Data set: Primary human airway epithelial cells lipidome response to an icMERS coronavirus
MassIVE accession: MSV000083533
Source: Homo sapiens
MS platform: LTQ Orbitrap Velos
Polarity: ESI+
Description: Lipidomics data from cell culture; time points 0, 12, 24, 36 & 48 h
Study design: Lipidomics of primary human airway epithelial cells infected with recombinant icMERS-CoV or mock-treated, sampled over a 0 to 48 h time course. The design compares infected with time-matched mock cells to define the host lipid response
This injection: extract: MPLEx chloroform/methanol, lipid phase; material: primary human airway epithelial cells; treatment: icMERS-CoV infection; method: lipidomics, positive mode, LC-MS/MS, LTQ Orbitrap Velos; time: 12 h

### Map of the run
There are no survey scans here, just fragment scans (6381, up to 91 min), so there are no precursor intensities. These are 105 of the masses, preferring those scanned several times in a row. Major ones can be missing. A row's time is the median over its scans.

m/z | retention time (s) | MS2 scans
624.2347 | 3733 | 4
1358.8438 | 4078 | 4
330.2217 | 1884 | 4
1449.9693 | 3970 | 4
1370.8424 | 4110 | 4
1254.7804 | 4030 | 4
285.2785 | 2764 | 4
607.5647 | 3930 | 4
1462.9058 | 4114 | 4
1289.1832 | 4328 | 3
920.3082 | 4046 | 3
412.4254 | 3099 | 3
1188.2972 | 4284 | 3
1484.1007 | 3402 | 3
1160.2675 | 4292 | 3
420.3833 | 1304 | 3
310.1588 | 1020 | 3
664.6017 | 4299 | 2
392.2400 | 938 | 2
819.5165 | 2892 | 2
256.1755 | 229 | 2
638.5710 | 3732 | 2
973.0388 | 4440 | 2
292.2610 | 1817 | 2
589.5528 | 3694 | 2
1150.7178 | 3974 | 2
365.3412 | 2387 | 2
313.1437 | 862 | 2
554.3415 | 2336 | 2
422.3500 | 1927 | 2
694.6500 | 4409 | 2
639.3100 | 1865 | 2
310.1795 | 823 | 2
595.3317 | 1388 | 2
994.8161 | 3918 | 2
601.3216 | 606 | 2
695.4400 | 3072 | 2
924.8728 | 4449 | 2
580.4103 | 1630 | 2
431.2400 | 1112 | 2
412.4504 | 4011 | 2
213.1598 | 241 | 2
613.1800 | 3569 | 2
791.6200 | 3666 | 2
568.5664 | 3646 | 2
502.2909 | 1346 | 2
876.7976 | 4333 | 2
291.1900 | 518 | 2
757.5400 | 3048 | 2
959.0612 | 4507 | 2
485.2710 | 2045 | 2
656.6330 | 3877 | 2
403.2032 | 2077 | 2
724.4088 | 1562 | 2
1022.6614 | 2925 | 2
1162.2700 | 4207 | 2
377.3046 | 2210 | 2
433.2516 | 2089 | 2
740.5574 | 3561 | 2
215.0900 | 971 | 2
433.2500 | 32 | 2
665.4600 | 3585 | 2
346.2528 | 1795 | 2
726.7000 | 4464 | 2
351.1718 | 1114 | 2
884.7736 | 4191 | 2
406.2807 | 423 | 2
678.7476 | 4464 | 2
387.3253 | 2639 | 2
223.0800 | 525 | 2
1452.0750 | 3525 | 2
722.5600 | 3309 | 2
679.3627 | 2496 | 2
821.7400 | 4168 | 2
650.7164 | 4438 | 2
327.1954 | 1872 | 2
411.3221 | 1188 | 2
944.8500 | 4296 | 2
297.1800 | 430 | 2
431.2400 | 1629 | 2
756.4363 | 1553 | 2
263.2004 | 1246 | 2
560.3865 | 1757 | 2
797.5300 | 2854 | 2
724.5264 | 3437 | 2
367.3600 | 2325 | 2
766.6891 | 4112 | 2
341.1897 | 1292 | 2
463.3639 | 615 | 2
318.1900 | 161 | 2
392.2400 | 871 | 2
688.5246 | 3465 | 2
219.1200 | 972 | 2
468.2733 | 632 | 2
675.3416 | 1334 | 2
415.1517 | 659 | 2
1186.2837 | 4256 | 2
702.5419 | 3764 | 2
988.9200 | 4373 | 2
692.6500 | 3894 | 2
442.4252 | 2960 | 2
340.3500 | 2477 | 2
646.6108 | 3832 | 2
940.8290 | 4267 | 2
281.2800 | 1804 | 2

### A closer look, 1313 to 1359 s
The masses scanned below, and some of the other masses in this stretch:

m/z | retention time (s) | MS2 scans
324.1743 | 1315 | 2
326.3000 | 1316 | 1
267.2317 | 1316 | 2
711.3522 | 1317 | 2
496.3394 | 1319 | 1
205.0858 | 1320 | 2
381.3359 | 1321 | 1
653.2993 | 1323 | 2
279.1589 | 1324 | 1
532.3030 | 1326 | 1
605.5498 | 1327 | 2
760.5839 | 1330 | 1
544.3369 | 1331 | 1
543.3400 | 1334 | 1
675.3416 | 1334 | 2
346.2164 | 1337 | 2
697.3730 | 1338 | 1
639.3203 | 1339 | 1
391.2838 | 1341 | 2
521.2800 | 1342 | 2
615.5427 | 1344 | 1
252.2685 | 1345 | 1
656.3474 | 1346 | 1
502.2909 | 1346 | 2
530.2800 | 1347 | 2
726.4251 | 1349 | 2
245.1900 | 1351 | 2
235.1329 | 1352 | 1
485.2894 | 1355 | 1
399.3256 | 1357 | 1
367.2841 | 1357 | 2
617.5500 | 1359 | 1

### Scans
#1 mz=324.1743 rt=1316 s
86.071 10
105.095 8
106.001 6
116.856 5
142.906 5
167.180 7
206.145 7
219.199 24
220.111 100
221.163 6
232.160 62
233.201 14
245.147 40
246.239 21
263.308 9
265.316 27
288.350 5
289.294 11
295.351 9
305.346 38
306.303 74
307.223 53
The ion is C24H22N+. A better scan would help confirm this.

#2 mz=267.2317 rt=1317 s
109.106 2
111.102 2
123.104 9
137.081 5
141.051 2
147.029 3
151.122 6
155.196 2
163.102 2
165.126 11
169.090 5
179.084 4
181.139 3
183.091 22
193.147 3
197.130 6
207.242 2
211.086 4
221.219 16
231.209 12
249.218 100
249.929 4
Likely formula C17H30O2 ([M+H]+, ion C17H31O2+).

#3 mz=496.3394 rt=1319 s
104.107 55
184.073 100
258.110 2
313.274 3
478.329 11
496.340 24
lysophosphatidylcholine; LPC 16:0; C24H50NO7P; [M+H]+.
Annotated peaks: 496.340 C24H51NO7P+ (precursor); 478.329 C24H49NO6P+; 184.073 C5H15NO4P+; 104.107 C5H14NO+

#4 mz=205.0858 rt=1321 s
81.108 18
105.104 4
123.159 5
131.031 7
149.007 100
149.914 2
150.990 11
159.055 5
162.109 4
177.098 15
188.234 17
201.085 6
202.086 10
Tentative composition C12H13O3+. A better scan would help confirm this. Much of the strong signal is not assigned to this ion.

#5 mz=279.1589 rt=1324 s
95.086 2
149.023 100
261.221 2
Likely formula C16H22O4 ([M+H]+, ion C16H23O4+). Estimated probability 0.99. Likely class: Benzene and substituted derivatives.
Annotated peaks: 149.023 C8H5O3+

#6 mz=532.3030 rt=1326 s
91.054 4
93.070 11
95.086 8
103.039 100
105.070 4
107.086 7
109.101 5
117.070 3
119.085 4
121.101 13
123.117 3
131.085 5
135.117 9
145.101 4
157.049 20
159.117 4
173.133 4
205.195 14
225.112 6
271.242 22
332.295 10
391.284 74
Likely formula C26H46NO8P ([M+H]+, ion C26H47NO8P+). Estimated probability 0.83. Likely class: Glycerophospholipids.
Annotated peaks: 391.284 C24H39O4+; 332.295 C22H38NO+; 271.242 C20H31+; 225.112 C12H17O4+; 205.195 C15H25+; 173.133 C13H17+; 159.117 C12H15+; 157.049 C7H9O4+; 145.101 C11H13+; 135.117 C10H15+; 131.085 C10H11+; 121.101 C9H13+; 119.085 C9H11+; 109.101 C8H13+; 107.086 C8H11+; 103.039 C4H7O3+; 95.086 C7H11+; 93.070 C7H9+

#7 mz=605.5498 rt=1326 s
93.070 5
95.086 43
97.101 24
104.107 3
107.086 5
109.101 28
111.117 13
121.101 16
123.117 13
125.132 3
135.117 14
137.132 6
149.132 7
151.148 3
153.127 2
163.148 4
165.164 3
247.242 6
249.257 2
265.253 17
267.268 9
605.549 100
Likely formula C39H74O5 ([M+H-H2O]+, ion C39H73O4+). Estimated probability 0.95.
Annotated peaks: 605.549 C39H73O4+ (precursor); 267.268 C18H35O+; 265.253 C18H33O+; 247.242 C18H31+; 165.164 C12H21+; 163.148 C12H19+; 153.127 C10H17O+; 151.148 C11H19+; 149.132 C11H17+; 137.132 C10H17+; 135.117 C10H15+; 125.132 C9H17+; 123.117 C9H15+; 121.101 C9H13+; 111.117 C8H15+; 109.101 C8H13+; 107.086 C8H11+; 97.101 C7H13+; 95.086 C7H11+; 93.070 C7H9+

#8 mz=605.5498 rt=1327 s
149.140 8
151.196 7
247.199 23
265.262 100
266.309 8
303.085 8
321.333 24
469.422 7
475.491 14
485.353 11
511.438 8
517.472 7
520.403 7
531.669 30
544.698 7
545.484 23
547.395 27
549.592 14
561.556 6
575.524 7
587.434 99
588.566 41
The ion is C39H73O4+. A better scan would help confirm this.

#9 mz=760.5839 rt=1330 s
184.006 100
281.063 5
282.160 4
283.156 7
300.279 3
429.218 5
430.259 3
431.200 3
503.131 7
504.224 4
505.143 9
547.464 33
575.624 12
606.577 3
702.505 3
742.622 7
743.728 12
Tentative composition C42H83NO8P+. A better scan would help confirm this.

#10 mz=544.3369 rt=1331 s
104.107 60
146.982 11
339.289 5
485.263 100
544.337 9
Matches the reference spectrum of LPC 18:1: C26H52NO7P, ion [M+Na]+.
Annotated peaks: 544.337 C26H52NNaO7P+ (precursor); 485.263 C23H43NaO7P+; 339.289 C21H39O3+; 146.982 C2H5NaO4P+; 104.107 C5H14NO+

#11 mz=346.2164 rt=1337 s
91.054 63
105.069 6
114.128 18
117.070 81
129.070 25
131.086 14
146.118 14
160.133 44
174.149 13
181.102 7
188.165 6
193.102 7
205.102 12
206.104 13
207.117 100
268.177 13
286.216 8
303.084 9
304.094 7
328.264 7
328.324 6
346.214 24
Candidate ion formulas, none certain: C24H28NO+ 0.66. The first would be C24H27NO as [M+H]+. Under C24H28NO+: peaks explained: 207.117 C16H15+, 205.102 C16H13+, 193.102 C15H13+, 181.102 C14H13+, 131.086 C10H11+, 129.070 C10H9+, 117.070 C9H9+, 114.128 C7H16N+, 105.069 C8H9+, 91.054 C7H7+.

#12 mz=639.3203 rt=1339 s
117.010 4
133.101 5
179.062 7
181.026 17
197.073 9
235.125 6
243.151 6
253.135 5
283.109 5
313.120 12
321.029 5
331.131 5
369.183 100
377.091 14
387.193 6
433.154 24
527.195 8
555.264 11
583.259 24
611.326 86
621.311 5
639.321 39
Mass differences fit CO to 611.326, C4H8 to 583.259. Low-mass fragments fit 133.101 C10H13+. Candidate ion formulas, none certain: C33H53O8P2+ 0.48.

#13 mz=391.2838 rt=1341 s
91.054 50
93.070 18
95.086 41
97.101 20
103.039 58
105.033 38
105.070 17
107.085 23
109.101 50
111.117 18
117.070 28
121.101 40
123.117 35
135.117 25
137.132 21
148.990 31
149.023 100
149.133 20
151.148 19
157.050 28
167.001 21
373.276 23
The ion is C24H39O4+. Estimated probability 0.99.
Annotated peaks: 157.050 C7H9O4+; 151.148 C11H19+; 149.133 C11H17+; 149.023 C8H5O3+; 137.132 C10H17+; 135.117 C10H15+; 123.117 C9H15+; 121.101 C9H13+; 117.070 C9H9+; 111.117 C8H15+; 109.101 C8H13+; 107.085 C8H11+; 105.070 C8H9+; 105.033 C7H5O+; 103.039 C4H7O3+; 97.101 C7H13+; 95.086 C7H11+; 93.070 C7H9+; 91.054 C7H7+

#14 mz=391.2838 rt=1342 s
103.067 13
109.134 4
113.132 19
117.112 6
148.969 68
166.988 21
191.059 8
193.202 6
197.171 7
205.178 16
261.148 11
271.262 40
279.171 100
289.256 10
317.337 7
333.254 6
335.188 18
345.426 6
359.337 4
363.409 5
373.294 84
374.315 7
The ion is C24H39O4+. A better scan would help confirm this. Much of the strong signal is not assigned to this ion.

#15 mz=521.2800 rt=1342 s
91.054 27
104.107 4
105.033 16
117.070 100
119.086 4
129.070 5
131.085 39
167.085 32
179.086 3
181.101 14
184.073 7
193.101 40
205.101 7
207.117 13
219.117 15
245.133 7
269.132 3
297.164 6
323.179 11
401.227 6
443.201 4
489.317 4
Low-mass fragments fit 131.085 C10H11+, 117.070 C9H9+, 91.054 C7H7+. Commonly read as 91.054 (benzyl or tropylium), though other structures fit.

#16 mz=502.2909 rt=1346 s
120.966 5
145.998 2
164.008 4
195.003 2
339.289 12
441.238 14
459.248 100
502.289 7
Lipid LPE 18:1 (C23H46NO7P, [M+Na]+), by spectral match. Double-bond position and branching are not determined.
Annotated peaks: 502.289 C23H46NNaO7P+ (precursor); 459.248 C21H41NaO7P+; 441.238 C21H39NaO6P+; 339.289 C21H39O3+; 195.003 C3H9NaO6P+; 164.008 C2H8NNaO4P+; 145.998 C2H6NNaO3P+

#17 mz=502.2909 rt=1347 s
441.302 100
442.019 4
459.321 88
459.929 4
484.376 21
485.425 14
The ion is C23H46NNaO7P+. A better scan would help confirm this. Much of the strong signal is not assigned to this ion.

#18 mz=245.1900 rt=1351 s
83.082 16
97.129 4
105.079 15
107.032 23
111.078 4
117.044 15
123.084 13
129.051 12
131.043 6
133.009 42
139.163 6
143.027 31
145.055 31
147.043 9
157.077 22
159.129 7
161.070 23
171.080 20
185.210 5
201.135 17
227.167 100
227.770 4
The ion is C17H25O+. A better scan would help confirm this. Much of the strong signal is not assigned to this ion.

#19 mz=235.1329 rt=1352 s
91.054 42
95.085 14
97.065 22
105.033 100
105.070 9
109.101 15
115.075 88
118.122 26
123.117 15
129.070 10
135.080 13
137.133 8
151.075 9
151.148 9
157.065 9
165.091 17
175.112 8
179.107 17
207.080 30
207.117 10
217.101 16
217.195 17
Likely formula C14H18O3 ([M+H]+, ion C14H19O3+). Estimated probability 0.94.
Annotated peaks: 179.107 C11H15O2+; 175.112 C12H15O+; 165.091 C10H13O2+; 157.065 C11H9O+; 151.148 C11H19+; 151.075 C9H11O2+; 137.133 C10H17+; 135.080 C9H11O+; 129.070 C10H9+; 123.117 C9H15+; 115.075 C6H11O2+; 109.101 C8H13+; 105.070 C8H9+; 105.033 C7H5O+; 97.065 C6H9O+; 95.085 C7H11+; 91.054 C7H7+
Ranked candidates for C14H18O3 [M+H]+: 11% O=C(O)C(O)(c1ccccc1)C1CCCCC1; 89% not listed

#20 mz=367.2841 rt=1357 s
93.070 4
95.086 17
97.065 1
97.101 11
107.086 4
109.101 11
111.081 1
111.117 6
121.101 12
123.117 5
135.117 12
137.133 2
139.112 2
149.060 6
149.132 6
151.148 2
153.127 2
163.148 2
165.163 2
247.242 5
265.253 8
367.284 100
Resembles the [M+H-H2O]+ spectrum of MG 18:1 (m/z 339.2894); the precursor differs by +CO. Ion formula C22H39O4+. The formula is firmer than the structure.
Annotated peaks: 367.284 C22H39O4+ (precursor); 265.253 C18H33O+; 247.242 C18H31+; 165.163 C12H21+; 163.148 C12H19+; 153.127 C10H17O+; 151.148 C11H19+; 149.132 C11H17+; 139.112 C9H15O+; 137.133 C10H17+; 135.117 C10H15+; 123.117 C9H15+; 121.101 C9H13+; 111.117 C8H15+; 111.081 C7H11O+; 109.101 C8H13+; 107.086 C8H11+; 97.101 C7H13+; 97.065 C6H9O+; 95.086 C7H11+; 93.070 C7H9+

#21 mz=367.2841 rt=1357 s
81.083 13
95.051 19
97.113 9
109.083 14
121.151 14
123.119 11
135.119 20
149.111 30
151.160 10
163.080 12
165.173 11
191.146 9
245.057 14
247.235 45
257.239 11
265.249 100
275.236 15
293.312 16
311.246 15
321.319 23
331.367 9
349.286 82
The ion is C22H39O4+. A better scan would help confirm this. Much of the strong signal is not assigned to this ion.

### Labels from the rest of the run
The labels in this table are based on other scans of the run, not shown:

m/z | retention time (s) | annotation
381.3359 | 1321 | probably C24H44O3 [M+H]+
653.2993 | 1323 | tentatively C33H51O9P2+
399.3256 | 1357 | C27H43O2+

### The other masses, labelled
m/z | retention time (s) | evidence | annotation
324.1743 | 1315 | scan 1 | probably C24H22N+
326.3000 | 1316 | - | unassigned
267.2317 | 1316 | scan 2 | probably C17H30O2 [M+H]+
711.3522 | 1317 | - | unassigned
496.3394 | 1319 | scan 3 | LPC 16:0, C24H50NO7P [M+H]+
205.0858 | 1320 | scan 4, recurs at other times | tentatively C12H13O3+ (the spectrum may be mixed) (perhaps background, or a peak's tail)
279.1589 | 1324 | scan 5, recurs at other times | probably C16H22O4 [M+H]+ (perhaps background, or a peak's tail)
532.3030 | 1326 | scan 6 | probably C26H46NO8P [M+H]+
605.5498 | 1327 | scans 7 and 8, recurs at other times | probably C39H74O5 [M+H-H2O]+ (perhaps background, or a peak's tail)
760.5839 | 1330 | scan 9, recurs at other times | tentatively C42H83NO8P+ (perhaps background, or a peak's tail)
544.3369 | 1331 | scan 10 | putatively LPC 18:1, C26H52NO7P [M+Na]+
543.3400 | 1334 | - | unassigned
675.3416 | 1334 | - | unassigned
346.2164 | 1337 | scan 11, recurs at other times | unassigned (perhaps background, or a peak's tail)
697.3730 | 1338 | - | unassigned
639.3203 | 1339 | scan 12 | unassigned
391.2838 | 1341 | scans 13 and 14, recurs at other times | C24H39O4+ (perhaps background, or a peak's tail)
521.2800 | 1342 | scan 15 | unassigned
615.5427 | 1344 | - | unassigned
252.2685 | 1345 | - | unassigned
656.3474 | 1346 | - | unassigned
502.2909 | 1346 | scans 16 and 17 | putatively LPE 18:1, C23H46NO7P [M+Na]+
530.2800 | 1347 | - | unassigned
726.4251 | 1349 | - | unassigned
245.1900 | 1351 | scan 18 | probably C17H25O+ (the spectrum may be mixed)
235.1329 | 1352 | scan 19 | probably C14H18O3 [M+H]+
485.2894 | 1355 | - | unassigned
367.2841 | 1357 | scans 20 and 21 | C22H39O4+
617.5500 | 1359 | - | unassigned